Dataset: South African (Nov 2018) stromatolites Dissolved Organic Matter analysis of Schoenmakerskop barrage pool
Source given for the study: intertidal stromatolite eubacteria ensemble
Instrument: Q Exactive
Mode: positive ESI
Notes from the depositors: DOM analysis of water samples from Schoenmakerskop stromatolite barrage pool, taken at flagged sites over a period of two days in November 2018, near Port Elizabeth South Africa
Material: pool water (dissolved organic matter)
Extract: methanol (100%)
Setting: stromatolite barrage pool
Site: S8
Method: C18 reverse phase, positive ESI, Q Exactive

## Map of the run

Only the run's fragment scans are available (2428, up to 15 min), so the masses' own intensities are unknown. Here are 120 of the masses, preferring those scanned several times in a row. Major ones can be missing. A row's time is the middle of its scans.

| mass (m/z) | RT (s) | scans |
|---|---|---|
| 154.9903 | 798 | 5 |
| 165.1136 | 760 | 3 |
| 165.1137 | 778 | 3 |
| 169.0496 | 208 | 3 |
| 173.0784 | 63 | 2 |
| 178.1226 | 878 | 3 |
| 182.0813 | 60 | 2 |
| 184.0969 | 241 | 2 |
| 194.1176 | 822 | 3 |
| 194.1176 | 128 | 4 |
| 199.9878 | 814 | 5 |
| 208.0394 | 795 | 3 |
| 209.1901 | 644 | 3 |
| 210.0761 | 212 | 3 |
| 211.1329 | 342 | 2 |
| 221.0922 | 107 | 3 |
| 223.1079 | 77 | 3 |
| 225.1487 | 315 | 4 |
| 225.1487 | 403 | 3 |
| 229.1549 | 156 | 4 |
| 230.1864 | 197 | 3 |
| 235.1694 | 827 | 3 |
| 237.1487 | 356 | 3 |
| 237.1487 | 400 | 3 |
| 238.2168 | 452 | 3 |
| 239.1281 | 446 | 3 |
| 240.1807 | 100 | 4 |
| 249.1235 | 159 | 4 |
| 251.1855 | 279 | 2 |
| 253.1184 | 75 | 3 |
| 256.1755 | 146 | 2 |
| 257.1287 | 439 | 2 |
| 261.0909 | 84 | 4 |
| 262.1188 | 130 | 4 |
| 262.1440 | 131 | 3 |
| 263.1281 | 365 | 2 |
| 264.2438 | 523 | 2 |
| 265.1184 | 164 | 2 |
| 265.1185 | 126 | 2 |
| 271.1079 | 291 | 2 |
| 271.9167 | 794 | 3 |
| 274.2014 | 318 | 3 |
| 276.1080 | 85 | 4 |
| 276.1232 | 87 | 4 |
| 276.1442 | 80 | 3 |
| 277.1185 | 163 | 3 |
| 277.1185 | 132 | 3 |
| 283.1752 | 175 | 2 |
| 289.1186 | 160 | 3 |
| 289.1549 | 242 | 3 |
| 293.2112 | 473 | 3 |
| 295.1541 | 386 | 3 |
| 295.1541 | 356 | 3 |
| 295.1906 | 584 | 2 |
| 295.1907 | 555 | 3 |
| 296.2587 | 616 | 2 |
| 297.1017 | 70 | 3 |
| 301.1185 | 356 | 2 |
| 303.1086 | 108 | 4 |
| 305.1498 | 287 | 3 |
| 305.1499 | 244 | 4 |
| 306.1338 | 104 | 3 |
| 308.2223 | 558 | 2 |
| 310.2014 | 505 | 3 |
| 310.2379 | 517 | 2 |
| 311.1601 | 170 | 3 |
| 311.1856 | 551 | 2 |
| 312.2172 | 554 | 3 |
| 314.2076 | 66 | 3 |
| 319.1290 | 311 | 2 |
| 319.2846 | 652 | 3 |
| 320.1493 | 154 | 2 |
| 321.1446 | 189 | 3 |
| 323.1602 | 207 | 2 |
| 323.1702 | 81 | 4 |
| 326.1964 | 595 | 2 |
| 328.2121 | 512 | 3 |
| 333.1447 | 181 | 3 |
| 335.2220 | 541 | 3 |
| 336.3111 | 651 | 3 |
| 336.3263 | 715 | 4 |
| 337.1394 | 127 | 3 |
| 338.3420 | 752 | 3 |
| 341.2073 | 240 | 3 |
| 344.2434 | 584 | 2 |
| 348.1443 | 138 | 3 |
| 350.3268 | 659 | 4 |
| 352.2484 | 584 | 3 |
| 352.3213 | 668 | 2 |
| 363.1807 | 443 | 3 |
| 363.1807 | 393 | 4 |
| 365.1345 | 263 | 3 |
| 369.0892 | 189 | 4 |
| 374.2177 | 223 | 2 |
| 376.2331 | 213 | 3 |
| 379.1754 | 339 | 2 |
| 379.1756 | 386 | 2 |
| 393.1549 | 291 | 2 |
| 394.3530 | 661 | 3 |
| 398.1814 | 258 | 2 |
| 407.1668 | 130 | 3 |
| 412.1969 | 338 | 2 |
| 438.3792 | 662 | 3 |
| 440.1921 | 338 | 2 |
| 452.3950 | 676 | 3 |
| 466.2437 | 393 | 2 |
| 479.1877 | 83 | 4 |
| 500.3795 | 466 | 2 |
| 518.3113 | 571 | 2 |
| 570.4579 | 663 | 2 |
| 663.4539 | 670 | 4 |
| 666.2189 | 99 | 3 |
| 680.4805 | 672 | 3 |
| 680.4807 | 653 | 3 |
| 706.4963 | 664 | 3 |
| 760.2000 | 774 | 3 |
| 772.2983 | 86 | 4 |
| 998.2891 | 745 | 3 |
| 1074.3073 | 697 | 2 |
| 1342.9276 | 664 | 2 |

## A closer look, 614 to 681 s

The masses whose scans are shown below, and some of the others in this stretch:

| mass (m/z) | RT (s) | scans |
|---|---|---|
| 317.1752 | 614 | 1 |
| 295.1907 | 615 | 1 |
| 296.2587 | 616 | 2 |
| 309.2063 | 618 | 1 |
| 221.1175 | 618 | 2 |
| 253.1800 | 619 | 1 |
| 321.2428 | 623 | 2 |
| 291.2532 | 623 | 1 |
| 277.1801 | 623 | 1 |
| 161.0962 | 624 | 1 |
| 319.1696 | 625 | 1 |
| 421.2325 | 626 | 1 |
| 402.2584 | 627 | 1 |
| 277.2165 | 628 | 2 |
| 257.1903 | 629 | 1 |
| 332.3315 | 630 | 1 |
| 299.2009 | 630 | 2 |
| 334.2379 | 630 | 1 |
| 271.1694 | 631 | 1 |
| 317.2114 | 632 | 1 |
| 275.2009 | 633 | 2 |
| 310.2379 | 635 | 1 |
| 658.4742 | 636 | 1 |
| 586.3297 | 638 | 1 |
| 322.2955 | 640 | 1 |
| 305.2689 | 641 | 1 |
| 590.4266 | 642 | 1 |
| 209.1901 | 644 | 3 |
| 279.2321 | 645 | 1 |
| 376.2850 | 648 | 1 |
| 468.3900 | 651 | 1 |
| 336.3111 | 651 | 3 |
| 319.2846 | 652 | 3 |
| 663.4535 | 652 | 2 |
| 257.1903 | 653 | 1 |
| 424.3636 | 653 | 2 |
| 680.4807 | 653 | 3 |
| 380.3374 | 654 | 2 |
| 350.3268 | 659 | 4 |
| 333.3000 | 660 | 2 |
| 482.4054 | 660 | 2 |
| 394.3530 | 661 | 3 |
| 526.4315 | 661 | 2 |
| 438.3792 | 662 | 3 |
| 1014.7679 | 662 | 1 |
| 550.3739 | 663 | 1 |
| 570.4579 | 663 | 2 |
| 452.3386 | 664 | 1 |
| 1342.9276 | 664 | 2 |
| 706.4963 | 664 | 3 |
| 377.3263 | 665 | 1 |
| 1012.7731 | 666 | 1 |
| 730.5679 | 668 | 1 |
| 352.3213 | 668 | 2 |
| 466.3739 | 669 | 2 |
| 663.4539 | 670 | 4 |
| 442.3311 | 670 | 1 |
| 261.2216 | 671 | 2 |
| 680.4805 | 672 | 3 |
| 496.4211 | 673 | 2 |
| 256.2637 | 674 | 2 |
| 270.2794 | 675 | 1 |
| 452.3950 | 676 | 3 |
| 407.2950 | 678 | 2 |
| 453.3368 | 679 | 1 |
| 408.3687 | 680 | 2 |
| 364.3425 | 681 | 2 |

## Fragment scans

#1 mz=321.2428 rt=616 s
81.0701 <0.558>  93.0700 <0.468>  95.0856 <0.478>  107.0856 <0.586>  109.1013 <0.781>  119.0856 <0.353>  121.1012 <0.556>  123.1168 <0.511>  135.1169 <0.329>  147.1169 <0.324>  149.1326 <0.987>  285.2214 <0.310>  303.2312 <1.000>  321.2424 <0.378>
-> Likely formula C20H32O3 ([M+H]+, ion C20H33O3+). Likely class: Prenol lipids.
Annotated peaks:
81.0701 = C6H9+
93.0700 = C7H9+
95.0856 = C7H11+
107.0856 = C8H11+
109.1013 = C8H13+
119.0856 = C9H11+
123.1168 = C9H15+
135.1169 = C10H15+
147.1169 = C11H15+
149.1326 = C11H17+
285.2214 = C20H29O+ (2 H2O lost)
303.2312 = C20H31O2+ (H2O lost)
321.2424 = precursor

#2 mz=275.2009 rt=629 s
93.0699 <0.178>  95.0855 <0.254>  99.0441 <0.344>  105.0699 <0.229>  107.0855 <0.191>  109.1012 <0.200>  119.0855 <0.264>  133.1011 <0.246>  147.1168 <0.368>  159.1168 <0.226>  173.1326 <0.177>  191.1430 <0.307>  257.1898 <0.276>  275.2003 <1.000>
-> Ion formula C18H27O2+; adduct and structure open.
Annotated peaks:
93.0699 = C7H9+
95.0855 = C7H11+
99.0441 = C5H7O2+
105.0699 = C8H9+
107.0855 = C8H11+
109.1012 = C8H13+
119.0855 = C9H11+
147.1168 = C11H15+
159.1168 = C12H15+
173.1326 = C13H17+
191.1430 = C13H19O+ (C5H8O lost)
257.1898 = C18H25O+ (H2O lost)
275.2003 = precursor

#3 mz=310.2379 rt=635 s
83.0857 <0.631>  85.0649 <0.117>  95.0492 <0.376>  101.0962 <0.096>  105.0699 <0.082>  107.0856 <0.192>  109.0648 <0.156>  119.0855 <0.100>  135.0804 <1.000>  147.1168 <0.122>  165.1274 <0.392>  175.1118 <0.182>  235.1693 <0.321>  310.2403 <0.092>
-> Ion formula C18H32NO3+; adduct and structure open.
Annotated peaks:
83.0857 = C6H11+
85.0649 = C5H9O+
95.0492 = C6H7O+
101.0962 = C6H13O+
105.0699 = C8H9+
107.0856 = C8H11+
109.0648 = C7H9O+
119.0855 = C9H11+
135.0804 = C9H11O+
147.1168 = C11H15+
165.1274 = C11H17O+
235.1693 = C15H23O2+ (C3H9NO lost)
310.2403 = precursor

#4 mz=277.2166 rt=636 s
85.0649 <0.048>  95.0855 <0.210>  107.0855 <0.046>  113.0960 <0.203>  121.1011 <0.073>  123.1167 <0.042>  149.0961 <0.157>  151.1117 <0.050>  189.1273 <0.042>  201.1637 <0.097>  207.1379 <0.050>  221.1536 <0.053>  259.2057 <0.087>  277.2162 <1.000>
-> Ion formula C18H29O2+; adduct and structure open.
Annotated peaks:
85.0649 = C5H9O+
95.0855 = C7H11+
107.0855 = C8H11+
113.0960 = C7H13O+
123.1167 = C9H15+
149.0961 = C10H13O+
151.1117 = C10H15O+
189.1273 = C13H17O+ (C5H12O lost)
201.1637 = C15H21+ (C3H8O2 lost)
207.1379 = C13H19O2+ (C5H10 lost)
221.1536 = C14H21O2+ (C4H8 lost)
259.2057 = C18H27O+ (H2O lost)
277.2162 = precursor

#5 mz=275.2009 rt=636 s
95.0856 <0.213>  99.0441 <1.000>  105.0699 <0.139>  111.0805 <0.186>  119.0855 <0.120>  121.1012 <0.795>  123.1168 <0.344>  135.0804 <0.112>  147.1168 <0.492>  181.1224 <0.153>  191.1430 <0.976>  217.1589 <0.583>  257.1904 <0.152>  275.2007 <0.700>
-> Ion formula C18H27O2+; adduct and structure open.
Annotated peaks:
95.0856 = C7H11+
99.0441 = C5H7O2+
105.0699 = C8H9+
111.0805 = C7H11O+
119.0855 = C9H11+
123.1168 = C9H15+
135.0804 = C9H11O+
147.1168 = C11H15+
181.1224 = C11H17O2+ (C7H10 lost)
191.1430 = C13H19O+ (C5H8O lost)
217.1589 = C15H21O+ (C3H6O lost)
257.1904 = C18H25O+ (H2O lost)
275.2007 = precursor

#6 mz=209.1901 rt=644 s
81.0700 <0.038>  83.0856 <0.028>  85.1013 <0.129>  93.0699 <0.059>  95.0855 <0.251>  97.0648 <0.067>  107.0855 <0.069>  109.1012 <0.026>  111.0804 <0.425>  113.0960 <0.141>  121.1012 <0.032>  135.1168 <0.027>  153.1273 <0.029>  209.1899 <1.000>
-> Ion formula C14H25O+; adduct and structure open.
Annotated peaks:
81.0700 = C6H9+
83.0856 = C6H11+
85.1013 = C6H13+
93.0699 = C7H9+
95.0855 = C7H11+
97.0648 = C6H9O+
107.0855 = C8H11+
109.1012 = C8H13+
111.0804 = C7H11O+ (C7H14 lost)
113.0960 = C7H13O+ (C7H12 lost)
135.1168 = C10H15+ (C4H10O lost)
153.1273 = C10H17O+ (C4H8 lost)
209.1899 = precursor

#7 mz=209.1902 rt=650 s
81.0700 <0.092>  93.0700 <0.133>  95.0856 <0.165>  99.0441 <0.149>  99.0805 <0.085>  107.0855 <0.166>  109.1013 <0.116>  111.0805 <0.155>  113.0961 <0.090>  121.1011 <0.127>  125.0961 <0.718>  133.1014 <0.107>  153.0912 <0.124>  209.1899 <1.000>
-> Ion formula C14H25O+; adduct and structure open.
Annotated peaks:
81.0700 = C6H9+
93.0700 = C7H9+
95.0856 = C7H11+
99.0805 = C6H11O+
107.0855 = C8H11+
109.1013 = C8H13+
111.0805 = C7H11O+ (C7H14 lost)
113.0961 = C7H13O+ (C7H12 lost)
125.0961 = C8H13O+ (C6H12 lost)
209.1899 = precursor

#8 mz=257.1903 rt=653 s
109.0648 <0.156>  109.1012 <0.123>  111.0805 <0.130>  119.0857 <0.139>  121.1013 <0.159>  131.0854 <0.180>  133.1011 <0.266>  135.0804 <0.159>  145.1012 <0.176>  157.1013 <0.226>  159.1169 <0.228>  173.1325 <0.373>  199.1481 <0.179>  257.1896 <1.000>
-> Ion formula C18H25O+; adduct and structure open. Likely class: Prenol lipids.
Annotated peaks:
109.0648 = C7H9O+
109.1012 = C8H13+
111.0805 = C7H11O+
119.0857 = C9H11+
131.0854 = C10H11+
135.0804 = C9H11O+
145.1012 = C11H13+
157.1013 = C12H13+
159.1169 = C12H15+ (C6H10O lost)
173.1325 = C13H17+ (C5H8O lost)
199.1481 = C15H19+ (C3H6O lost)
257.1896 = precursor

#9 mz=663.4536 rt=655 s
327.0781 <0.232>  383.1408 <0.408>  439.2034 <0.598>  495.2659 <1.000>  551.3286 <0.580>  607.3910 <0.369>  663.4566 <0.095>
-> [M+H]+ of Tris(2,4-di-tert-butylphenyl)phosphate (C42H63O4P); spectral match. O(c1ccc(C(C)(C)C)cc1C(C)(C)C)P(=O)(Oc1ccc(C(C)(C)C)cc1C(C)(C)C)Oc1ccc(C(C)(C)C)cc1C(C)(C)C. Belongs to Organic acids and derivatives > Organic phosphoric acids and derivatives.
Annotated peaks:
383.1408 = C22H24O4P+
439.2034 = C26H32O4P+
495.2659 = C30H40O4P+
551.3286 = C34H48O4P+
607.3910 = C38H56O4P+ (C4H8 lost)
663.4566 = precursor

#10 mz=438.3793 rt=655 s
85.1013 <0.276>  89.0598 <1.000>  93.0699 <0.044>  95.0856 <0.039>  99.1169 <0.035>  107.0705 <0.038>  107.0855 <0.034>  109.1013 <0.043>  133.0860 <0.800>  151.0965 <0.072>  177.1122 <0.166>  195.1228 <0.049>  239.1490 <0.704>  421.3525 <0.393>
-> Likely formula C23H48O6 ([M+NH4]+, ion C23H52NO6+). Likely class: Organooxygen compounds.
Annotated peaks:
85.1013 = C6H13+
93.0699 = C7H9+
109.1013 = C8H13+
151.0965 = C6H15O4+
195.1228 = C8H19O5+
239.1490 = C10H23O6+
421.3525 = C23H49O6+ (NH3 lost)

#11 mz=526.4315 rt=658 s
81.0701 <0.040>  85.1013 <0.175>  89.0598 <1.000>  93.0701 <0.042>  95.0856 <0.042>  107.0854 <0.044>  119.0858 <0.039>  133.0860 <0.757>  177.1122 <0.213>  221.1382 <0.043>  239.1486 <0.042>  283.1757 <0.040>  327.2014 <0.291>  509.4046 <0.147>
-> Likely formula C27H56O8 ([M+NH4]+, ion C27H60NO8+). Likely class: Organooxygen compounds.
Annotated peaks:
81.0701 = C6H9+
85.1013 = C6H13+
93.0701 = C7H9+
95.0856 = C7H11+
107.0854 = C8H11+
239.1486 = C10H23O6+
283.1757 = C12H27O7+
327.2014 = C14H31O8+
509.4046 = C27H57O8+ (NH3 lost)
Ranked candidates for C27H56O8 [M+NH4]+:
19% CCCCCCCCCCCCCOCCOCCOCCOCCOCCOCCOCCO
10% CCCCCCCCCCCC(C)OCCOCCOCCOCCOCCOCCOCCO (in silico)
71% something else

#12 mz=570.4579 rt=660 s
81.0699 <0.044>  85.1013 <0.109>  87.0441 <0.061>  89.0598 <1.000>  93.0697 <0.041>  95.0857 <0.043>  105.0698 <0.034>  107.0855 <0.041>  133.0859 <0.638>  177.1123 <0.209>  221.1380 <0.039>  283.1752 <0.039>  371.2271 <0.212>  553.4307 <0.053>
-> Likely formula C29H60O9 ([M+NH4]+, ion C29H64NO9+). Likely class: Organooxygen compounds.
Annotated peaks:
81.0699 = C6H9+
85.1013 = C6H13+
87.0441 = C4H7O2+
89.0598 = C4H9O2+
93.0697 = C7H9+
95.0857 = C7H11+
107.0855 = C8H11+
177.1123 = C8H17O4+
371.2271 = C16H35O9+
553.4307 = C29H61O9+ (NH3 lost)

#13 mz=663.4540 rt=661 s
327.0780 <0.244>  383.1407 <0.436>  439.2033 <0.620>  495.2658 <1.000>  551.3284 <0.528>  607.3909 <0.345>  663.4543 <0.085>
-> [M+H]+ of Tris(2,4-di-tert-butylphenyl)phosphate (C42H63O4P); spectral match. c1cc(C(C)(C)C)cc(C(C)(C)C)c1OP(=O)(Oc1ccc(C(C)(C)C)cc1C(C)(C)C)Oc1ccc(C(C)(C)C)cc1C(C)(C)C. Class: Organic phosphoric acids and derivatives.
Annotated peaks:
383.1407 = C22H24O4P+
439.2033 = C26H32O4P+
495.2658 = C30H40O4P+
551.3284 = C34H48O4P+
607.3909 = C38H56O4P+ (C4H8 lost)
663.4543 = precursor

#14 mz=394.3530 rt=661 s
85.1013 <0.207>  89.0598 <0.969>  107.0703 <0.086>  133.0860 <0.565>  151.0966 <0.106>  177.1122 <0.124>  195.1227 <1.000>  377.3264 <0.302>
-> Likely formula C21H44O5 ([M+NH4]+, ion C21H48NO5+). Likely class: Organooxygen compounds.
Annotated peaks:
85.1013 = C6H13+
107.0703 = C4H11O3+
151.0966 = C6H15O4+
195.1227 = C8H19O5+
377.3264 = C21H45O5+ (NH3 lost)
Ranked candidates for C21H44O5 [M+NH4]+:
13% 2-[2-[2-(2-tridecoxyethoxy)ethoxy]ethoxy]ethanol, CCCCCCCCCCCCCOCCOCCOCCOCCO
6% 2-[2-[2-(2-tridecan-7-yloxyethoxy)ethoxy]ethoxy]ethanol, CCCCCCC(CCCCCC)OCCOCCOCCOCCO
4% CCCCCCCCCCCC(C)OCCOCCOCCOCCO (in silico)
77% something else

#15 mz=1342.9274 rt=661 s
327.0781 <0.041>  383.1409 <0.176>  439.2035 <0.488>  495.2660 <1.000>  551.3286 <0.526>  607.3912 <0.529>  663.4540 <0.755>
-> Tentative composition C84H130NO8P2+. Another ion of the same compound would help confirm this. Much of the strong signal is not assigned to this ion.

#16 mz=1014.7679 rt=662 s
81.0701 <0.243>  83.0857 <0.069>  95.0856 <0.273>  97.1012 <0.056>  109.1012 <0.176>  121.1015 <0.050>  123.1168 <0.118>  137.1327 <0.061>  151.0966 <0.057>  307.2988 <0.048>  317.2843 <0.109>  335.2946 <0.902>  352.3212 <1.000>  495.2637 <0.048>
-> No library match. Formula: undetermined. Low-mass fragments fit 151.0966 C6H15O4+, 137.1327 C10H17+, 123.1168 C9H15+, 109.1012 C8H13+, 97.1012 C7H13+, 95.0856 C7H11+, 83.0857 C6H11+, 81.0701 C6H9+.

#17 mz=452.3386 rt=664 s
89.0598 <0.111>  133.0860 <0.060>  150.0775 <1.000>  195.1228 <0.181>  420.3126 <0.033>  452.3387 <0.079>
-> Tentative composition C27H42N5O+. Likely class: Prenol lipids.
Annotated peaks:
150.0775 = C6H8N5+
452.3387 = precursor

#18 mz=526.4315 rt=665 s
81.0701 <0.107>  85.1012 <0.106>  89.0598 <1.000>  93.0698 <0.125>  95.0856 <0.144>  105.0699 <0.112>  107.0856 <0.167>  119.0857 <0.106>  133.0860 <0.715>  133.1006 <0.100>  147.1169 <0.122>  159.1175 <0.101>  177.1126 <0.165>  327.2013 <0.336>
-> Likely formula C27H56O8 ([M+NH4]+, ion C27H60NO8+). Likely class: Organooxygen compounds. This scan alone may not settle the call.
Annotated peaks:
81.0701 = C6H9+
85.1012 = C6H13+
93.0698 = C7H9+
95.0856 = C7H11+
105.0699 = C8H9+
107.0856 = C8H11+
119.0857 = C9H11+
147.1169 = C11H15+
159.1175 = C12H15+
327.2013 = C14H31O8+
Ranked candidates for C27H56O8 [M+NH4]+:
10% CCCCCCCCCCCCCOCCOCCOCCOCCOCCOCCOCCO
4% CC(C)CCCCCCCCCCOCCOCCOCCOCCOCCOCCOCCO
86% something else

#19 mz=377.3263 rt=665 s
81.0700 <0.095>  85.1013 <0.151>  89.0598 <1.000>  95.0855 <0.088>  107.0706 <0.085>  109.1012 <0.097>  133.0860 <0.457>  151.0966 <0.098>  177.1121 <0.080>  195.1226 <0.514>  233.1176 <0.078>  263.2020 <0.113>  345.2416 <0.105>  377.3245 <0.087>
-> Appears at about the same time as scan 14, and together they fit one molecule, C21H44O5, as [M+NH4]+ there and [M+H]+ here. [M+H]+ of C21H44O5; a weak lead is 2-[2-[2-(2-tridecoxyethoxy)ethoxy]ethoxy]ethanol, CCCCCCCCCCCCCOCCOCCOCCOCCO or something close to it. Likely class: Organooxygen compounds.
Annotated peaks:
81.0700 = C6H9+
85.1013 = C6H13+
95.0855 = C7H11+
107.0706 = C4H11O3+
109.1012 = C8H13+
151.0966 = C6H15O4+
195.1226 = C8H19O5+
377.3245 = precursor

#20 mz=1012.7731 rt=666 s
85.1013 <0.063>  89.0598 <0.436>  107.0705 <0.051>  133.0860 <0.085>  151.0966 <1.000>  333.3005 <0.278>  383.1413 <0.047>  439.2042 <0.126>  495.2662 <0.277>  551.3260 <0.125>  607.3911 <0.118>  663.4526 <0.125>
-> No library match. Formula: undetermined. Low-mass fragments fit 151.0966 C6H15O4+, 107.0705 C4H11O3+, 89.0598 C4H9O2+, 85.1013 C6H13+. Often a marker: 89.0598 (polyethylene glycol unit); isomers are possible.

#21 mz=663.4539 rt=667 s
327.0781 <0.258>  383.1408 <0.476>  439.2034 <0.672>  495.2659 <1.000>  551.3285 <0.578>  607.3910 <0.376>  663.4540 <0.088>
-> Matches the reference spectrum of Tris(2,4-di-tert-butylphenyl)phosphate. Formula C42H63O4P, ion [M+H]+, structure CC(C)(C)c1ccc(OP(=O)(Oc2ccc(C(C)(C)C)cc2C(C)(C)C)Oc2ccc(C(C)(C)C)cc2C(C)(C)C)c(C(C)(C)C)c1. Class: Organic acids and derivatives > Organic phosphoric acids and derivatives.
Annotated peaks:
383.1408 = C22H24O4P+
439.2034 = C26H32O4P+
495.2659 = C30H40O4P+
551.3285 = C34H48O4P+
607.3910 = C38H56O4P+ (C4H8 lost)
663.4540 = precursor

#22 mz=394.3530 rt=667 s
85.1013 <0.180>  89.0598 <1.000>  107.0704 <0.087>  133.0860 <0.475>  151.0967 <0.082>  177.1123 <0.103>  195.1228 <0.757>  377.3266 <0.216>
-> Elutes with scan 19, and together they fit one molecule, C21H44O5, as [M+H]+ there and [M+NH4]+ here. So this ion is probably C21H48NO5+.
Annotated peaks:
85.1013 = C6H13+
107.0704 = C4H11O3+
151.0967 = C6H15O4+
195.1228 = C8H19O5+
377.3266 = C21H45O5+ (NH3 lost)
Ranked candidates for C21H44O5 [M+NH4]+:
13% 2-[2-[2-(2-tridecoxyethoxy)ethoxy]ethoxy]ethanol, CCCCCCCCCCCCCOCCOCCOCCOCCO
6% 2-[2-[2-(2-tridecan-7-yloxyethoxy)ethoxy]ethoxy]ethanol, CCCCCCC(CCCCCC)OCCOCCOCCOCCO
4% CCCCCCCCCCCC(C)OCCOCCOCCOCCO (in silico)
77% something else

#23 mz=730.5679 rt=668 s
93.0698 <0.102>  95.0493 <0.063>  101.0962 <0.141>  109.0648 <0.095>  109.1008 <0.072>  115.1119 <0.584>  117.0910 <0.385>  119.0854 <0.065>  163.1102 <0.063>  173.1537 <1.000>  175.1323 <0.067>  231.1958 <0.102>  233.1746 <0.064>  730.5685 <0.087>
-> Likely formula C37H76O12 ([M+NH4]+, ion C37H80NO12+). Likely class: Organooxygen compounds.
Annotated peaks:
93.0698 = C7H9+
95.0493 = C6H7O+
101.0962 = C6H13O+
109.0648 = C7H9O+
109.1008 = C8H13+
115.1119 = C7H15O+
117.0910 = C6H13O2+
119.0854 = C9H11+
173.1537 = C10H21O2+
175.1323 = C9H19O3+
231.1958 = C13H27O3+
233.1746 = C12H25O4+
730.5685 = precursor
Ranked candidates for C37H76O12 [M+NH4]+:
38% CCCCOCC(C)OCC(C)OCC(C)OCC(C)OCC(C)OCC(C)OCC(C)OCC(C)OCC(C)OCC(C)OCC(C)O
13% CCCCOC(C)COC(C)COC(C)COC(C)COC(C)COC(C)COC(C)COC(C)COC(C)COC(C)COC(C)CO
3% CCCCOCCCOCCCOCCCOCCCOCCCOCCCOCCCOCCCOCCCOCCCOCCCO
46% something else

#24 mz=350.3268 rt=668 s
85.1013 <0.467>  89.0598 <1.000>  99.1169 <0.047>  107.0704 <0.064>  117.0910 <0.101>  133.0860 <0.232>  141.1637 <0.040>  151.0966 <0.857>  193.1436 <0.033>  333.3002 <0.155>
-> Likely formula C19H40O4 ([M+NH4]+, ion C19H44NO4+). Likely class: Organooxygen compounds.
Annotated peaks:
85.1013 = C6H13+
99.1169 = C7H15+
107.0704 = C4H11O3+
117.0910 = C6H13O2+
151.0966 = C6H15O4+
333.3002 = C19H41O4+ (NH3 lost)
Ranked candidates for C19H40O4 [M+NH4]+:
46% 2-[2-(2-tridecoxyethoxy)ethoxy]ethanol, CCCCCCCCCCCCCOCCOCCOCCO
5% 2-[2-[2-(11-methyldodecoxy)ethoxy]ethoxy]ethanol, CC(C)CCCCCCCCCCOCCOCCOCCO
3% CCCCCCCCCCCCOCCCOCCOCCO (in silico)
46% something else

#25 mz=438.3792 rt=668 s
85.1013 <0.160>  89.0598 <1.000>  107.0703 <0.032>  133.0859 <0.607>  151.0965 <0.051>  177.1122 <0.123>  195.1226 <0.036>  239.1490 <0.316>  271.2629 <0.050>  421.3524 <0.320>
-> Likely formula C23H48O6 ([M+NH4]+, ion C23H52NO6+). Likely class: Organooxygen compounds.
Annotated peaks:
85.1013 = C6H13+
151.0965 = C6H15O4+
239.1490 = C10H23O6+
421.3524 = C23H49O6+ (NH3 lost)

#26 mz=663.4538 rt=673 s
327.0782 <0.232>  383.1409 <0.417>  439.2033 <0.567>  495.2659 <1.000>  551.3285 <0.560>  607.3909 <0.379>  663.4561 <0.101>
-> Neutral formula C42H63O4P ([M+H]+); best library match Tris(2,4-di-tert-butylphenyl)phosphate, SMILES CC(C)(C)c1ccc(OP(=O)(Oc2ccc(C(C)(C)C)cc2C(C)(C)C)Oc2ccc(C(C)(C)C)cc2C(C)(C)C)c(C(C)(C)C)c1. Class: Organic acids and derivatives / Organic phosphoric acids and derivatives.
Annotated peaks:
383.1409 = C22H24O4P+
439.2033 = C26H32O4P+
495.2659 = C30H40O4P+
551.3285 = C34H48O4P+
607.3909 = C38H56O4P+ (C4H8 lost)
663.4561 = precursor

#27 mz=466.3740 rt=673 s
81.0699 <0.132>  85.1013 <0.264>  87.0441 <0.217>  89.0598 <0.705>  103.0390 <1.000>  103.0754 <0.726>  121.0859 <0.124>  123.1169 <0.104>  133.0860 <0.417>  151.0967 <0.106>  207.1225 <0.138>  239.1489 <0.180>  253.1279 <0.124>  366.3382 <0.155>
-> Tentative composition C24H52NO7+.
Annotated peaks:
81.0699 = C6H9+
85.1013 = C6H13+
87.0441 = C4H7O2+
103.0390 = C4H7O3+
103.0754 = C5H11O2+
123.1169 = C9H15+
151.0967 = C6H15O4+
207.1225 = C9H19O5+
239.1489 = C10H23O6+
253.1279 = C10H21O7+
Ranked candidates for C24H48O7 [M+NH4]+:
31% CCCCCCCCCCCCCCOCCOCCOCCOCCOCC(=O)O
69% something else

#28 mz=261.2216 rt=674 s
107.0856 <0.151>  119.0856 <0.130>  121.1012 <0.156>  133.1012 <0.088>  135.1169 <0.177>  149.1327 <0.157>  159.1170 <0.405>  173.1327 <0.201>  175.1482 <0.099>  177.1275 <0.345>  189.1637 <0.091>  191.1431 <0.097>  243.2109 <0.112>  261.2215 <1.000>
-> Ion formula C18H29O+; adduct and structure open.
Annotated peaks:
107.0856 = C8H11+
119.0856 = C9H11+
135.1169 = C10H15+
149.1327 = C11H17+
159.1170 = C12H15+
173.1327 = C13H17+ (C5H12O lost)
175.1482 = C13H19+ (C5H10O lost)
177.1275 = C12H17O+ (C6H12 lost)
189.1637 = C14H21+ (C4H8O lost)
191.1431 = C13H19O+ (C5H10 lost)
243.2109 = C18H27+ (H2O lost)
261.2215 = precursor

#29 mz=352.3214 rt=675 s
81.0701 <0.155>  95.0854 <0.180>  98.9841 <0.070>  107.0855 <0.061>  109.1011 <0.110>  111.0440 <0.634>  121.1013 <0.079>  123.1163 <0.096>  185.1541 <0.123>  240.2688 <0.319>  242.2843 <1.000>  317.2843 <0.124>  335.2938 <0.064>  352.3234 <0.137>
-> Likely formula C22H41NO2 ([M+H]+, ion C22H42NO2+).
Annotated peaks:
81.0701 = C6H9+
95.0854 = C7H11+
107.0855 = C8H11+
109.1011 = C8H13+
111.0440 = C6H7O2+
123.1163 = C9H15+
185.1541 = C11H21O2+
240.2688 = C16H34N+
242.2843 = C16H36N+
317.2843 = C22H37O+ (H2O + NH3 lost)
335.2938 = C22H39O2+ (NH3 lost)
352.3234 = precursor

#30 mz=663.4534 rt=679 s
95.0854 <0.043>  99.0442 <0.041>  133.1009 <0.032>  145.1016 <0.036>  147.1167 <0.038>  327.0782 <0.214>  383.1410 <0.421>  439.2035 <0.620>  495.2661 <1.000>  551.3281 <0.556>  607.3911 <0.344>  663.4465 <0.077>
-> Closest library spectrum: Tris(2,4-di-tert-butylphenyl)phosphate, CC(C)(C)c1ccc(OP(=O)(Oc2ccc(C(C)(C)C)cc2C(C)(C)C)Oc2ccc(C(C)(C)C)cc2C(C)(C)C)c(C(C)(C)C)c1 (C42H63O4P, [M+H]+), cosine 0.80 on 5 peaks; too weak to name it. Candidate ion formulas, none certain: C42H64O4P+ 0.62. The first would be C42H63O4P as [M+H]+. If C42H64O4P+: peaks explained: 607.3911 C38H56O4P+, 551.3281 C34H48O4P+, 495.2661 C30H40O4P+, 439.2035 C26H32O4P+, 383.1410 C22H24O4P+, 327.0782 C18H16O4P+, 95.0854 C7H11+. Losses from the precursor: C4H8 to 607.3911.

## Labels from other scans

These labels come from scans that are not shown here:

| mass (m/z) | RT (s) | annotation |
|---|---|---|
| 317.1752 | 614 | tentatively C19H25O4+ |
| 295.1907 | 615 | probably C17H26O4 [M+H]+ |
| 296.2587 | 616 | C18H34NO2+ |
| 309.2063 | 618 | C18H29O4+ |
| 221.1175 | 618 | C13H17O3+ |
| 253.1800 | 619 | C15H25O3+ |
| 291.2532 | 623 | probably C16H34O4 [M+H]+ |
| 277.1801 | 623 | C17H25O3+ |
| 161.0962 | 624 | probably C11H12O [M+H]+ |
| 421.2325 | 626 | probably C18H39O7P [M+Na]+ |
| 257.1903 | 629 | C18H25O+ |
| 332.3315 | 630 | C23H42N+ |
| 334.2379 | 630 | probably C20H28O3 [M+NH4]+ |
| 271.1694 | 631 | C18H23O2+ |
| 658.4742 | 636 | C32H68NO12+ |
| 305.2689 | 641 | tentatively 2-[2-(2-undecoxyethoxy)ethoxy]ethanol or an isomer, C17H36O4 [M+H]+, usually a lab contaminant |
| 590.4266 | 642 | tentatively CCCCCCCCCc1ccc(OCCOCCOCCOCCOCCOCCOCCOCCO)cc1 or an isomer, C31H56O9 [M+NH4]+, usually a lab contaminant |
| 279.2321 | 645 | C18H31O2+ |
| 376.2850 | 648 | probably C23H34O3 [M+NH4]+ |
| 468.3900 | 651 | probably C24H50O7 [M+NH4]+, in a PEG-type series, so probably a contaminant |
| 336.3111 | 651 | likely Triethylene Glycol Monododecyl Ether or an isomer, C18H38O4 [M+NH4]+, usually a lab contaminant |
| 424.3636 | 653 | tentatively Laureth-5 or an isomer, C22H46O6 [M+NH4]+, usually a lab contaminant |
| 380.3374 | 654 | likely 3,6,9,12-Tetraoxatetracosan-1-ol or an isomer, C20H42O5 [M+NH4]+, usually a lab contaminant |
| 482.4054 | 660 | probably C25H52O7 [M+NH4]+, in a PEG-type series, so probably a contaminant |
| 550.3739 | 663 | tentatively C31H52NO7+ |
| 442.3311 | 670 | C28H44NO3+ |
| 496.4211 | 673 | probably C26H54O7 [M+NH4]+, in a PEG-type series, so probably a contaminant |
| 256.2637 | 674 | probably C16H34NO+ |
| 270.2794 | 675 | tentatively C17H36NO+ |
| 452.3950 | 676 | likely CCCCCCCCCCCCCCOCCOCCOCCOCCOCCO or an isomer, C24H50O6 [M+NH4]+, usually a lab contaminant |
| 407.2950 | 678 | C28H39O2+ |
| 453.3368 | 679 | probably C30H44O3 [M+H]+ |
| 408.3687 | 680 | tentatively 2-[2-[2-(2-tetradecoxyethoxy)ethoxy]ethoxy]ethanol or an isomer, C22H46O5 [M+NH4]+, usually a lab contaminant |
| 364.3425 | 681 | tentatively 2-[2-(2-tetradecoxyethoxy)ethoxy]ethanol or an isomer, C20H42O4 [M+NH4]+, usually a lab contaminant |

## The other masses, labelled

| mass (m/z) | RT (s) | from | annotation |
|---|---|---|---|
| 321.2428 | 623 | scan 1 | probably C20H32O3 [M+H]+ |
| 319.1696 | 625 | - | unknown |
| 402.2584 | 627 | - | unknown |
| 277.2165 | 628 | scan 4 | C18H29O2+ |
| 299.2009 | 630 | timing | probably [M+H-H2O]+ of the molecule that gives 334.2379 (C20H28O3) |
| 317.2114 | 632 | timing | probably [M+H]+ of the molecule that gives 334.2379 (C20H28O3) |
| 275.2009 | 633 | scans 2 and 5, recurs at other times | C18H27O2+ (perhaps background, or a peak's tail) |
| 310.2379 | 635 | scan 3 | C18H32NO3+ |
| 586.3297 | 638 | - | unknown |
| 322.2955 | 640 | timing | probably [M+NH4]+ of the molecule that gives 305.2689 (tentatively 2-[2-(2-undecoxyethoxy)ethoxy]ethanol or an isomer), usually a lab contaminant |
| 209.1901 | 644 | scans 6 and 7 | C14H25O+ |
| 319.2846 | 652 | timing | probably [M+H]+ of the molecule that gives 336.3111 (likely Triethylene Glycol Monododecyl Ether or an isomer), usually a lab contaminant |
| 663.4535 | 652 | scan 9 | putatively Tris(2,4-di-tert-butylphenyl)phosphate, C42H63O4P [M+H]+, usually a lab contaminant |
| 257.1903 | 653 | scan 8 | C18H25O+ |
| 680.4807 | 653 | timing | probably [M+NH4]+ of the molecule that gives 663.4535 (putatively Tris(2,4-di-tert-butylphenyl)phosphate), usually a lab contaminant |
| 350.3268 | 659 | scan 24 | probably C19H40O4 [M+NH4]+, in a PEG-type series, so probably a contaminant |
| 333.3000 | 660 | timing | probably [M+H]+ of the molecule that gives 350.3268 (C19H40O4), in a PEG-type series, so probably a contaminant |
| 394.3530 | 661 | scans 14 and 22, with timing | probably [M+NH4]+ of the molecule that gives 377.3263 (C21H44O5), usually a lab contaminant |
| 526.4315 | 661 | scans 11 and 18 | probably C27H56O8 [M+NH4]+, in a PEG-type series, so probably a contaminant |
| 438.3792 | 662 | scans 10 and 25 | probably C23H48O6 [M+NH4]+, in a PEG-type series, so probably a contaminant |
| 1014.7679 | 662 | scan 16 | unknown |
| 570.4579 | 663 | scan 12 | probably C29H60O9 [M+NH4]+, in a PEG-type series, so probably a contaminant |
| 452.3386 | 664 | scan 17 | tentatively C27H42N5O+ |
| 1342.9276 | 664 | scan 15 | tentatively C84H130NO8P2+ (the spectrum may be mixed) |
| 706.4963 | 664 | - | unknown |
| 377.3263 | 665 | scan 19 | tentatively 2-[2-[2-(2-tridecoxyethoxy)ethoxy]ethoxy]ethanol or an isomer, C21H44O5 [M+H]+, usually a lab contaminant |
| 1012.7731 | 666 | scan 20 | unknown |
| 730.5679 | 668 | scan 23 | probably C37H76O12 [M+NH4]+ |
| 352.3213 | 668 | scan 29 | probably C22H41NO2 [M+H]+ |
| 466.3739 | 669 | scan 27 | tentatively C24H52NO7+ |
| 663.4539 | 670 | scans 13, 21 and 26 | putatively Tris(2,4-di-tert-butylphenyl)phosphate, C42H63O4P [M+H]+, usually a lab contaminant |
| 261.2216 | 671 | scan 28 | C18H29O+ |
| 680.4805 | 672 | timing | probably [M+NH4]+ of the molecule that gives 663.4539 (putatively Tris(2,4-di-tert-butylphenyl)phosphate), usually a lab contaminant |

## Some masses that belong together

- At 630 s, 3 masses probably come from one molecule, C20H28O3: 334.2379 [M+NH4]+, 317.2114 [M+H]+ and 299.2009 [M+H-H2O]+.
- At 641 s, 2 masses probably come from one molecule, tentatively 2-[2-(2-undecoxyethoxy)ethoxy]ethanol or an isomer (C17H36O4), usually a lab contaminant: 305.2689 [M+H]+ and 322.2955 [M+NH4]+.
- At 651 s, 2 masses probably come from one molecule, likely Triethylene Glycol Monododecyl Ether or an isomer (C18H38O4), usually a lab contaminant: 336.3111 [M+NH4]+ and 319.2846 [M+H]+.
- At 652 s, 2 masses probably come from one molecule, putatively Tris(2,4-di-tert-butylphenyl)phosphate (C42H63O4P), usually a lab contaminant: 663.4535 [M+H]+ and 680.4807 [M+NH4]+.
- At 659 s, 2 masses probably come from one molecule, C19H40O4, in a PEG-type series, so probably a contaminant: 350.3268 [M+NH4]+ and 333.3000 [M+H]+.
- At 665 s, 2 masses probably come from one molecule, tentatively 2-[2-[2-(2-tridecoxyethoxy)ethoxy]ethoxy]ethanol or an isomer (C21H44O5), usually a lab contaminant: 377.3263 [M+H]+ and 394.3530 [M+NH4]+.
- At 670 s, 2 masses probably come from one molecule, putatively Tris(2,4-di-tert-butylphenyl)phosphate (C42H63O4P), usually a lab contaminant: 663.4539 [M+H]+ and 680.4805 [M+NH4]+.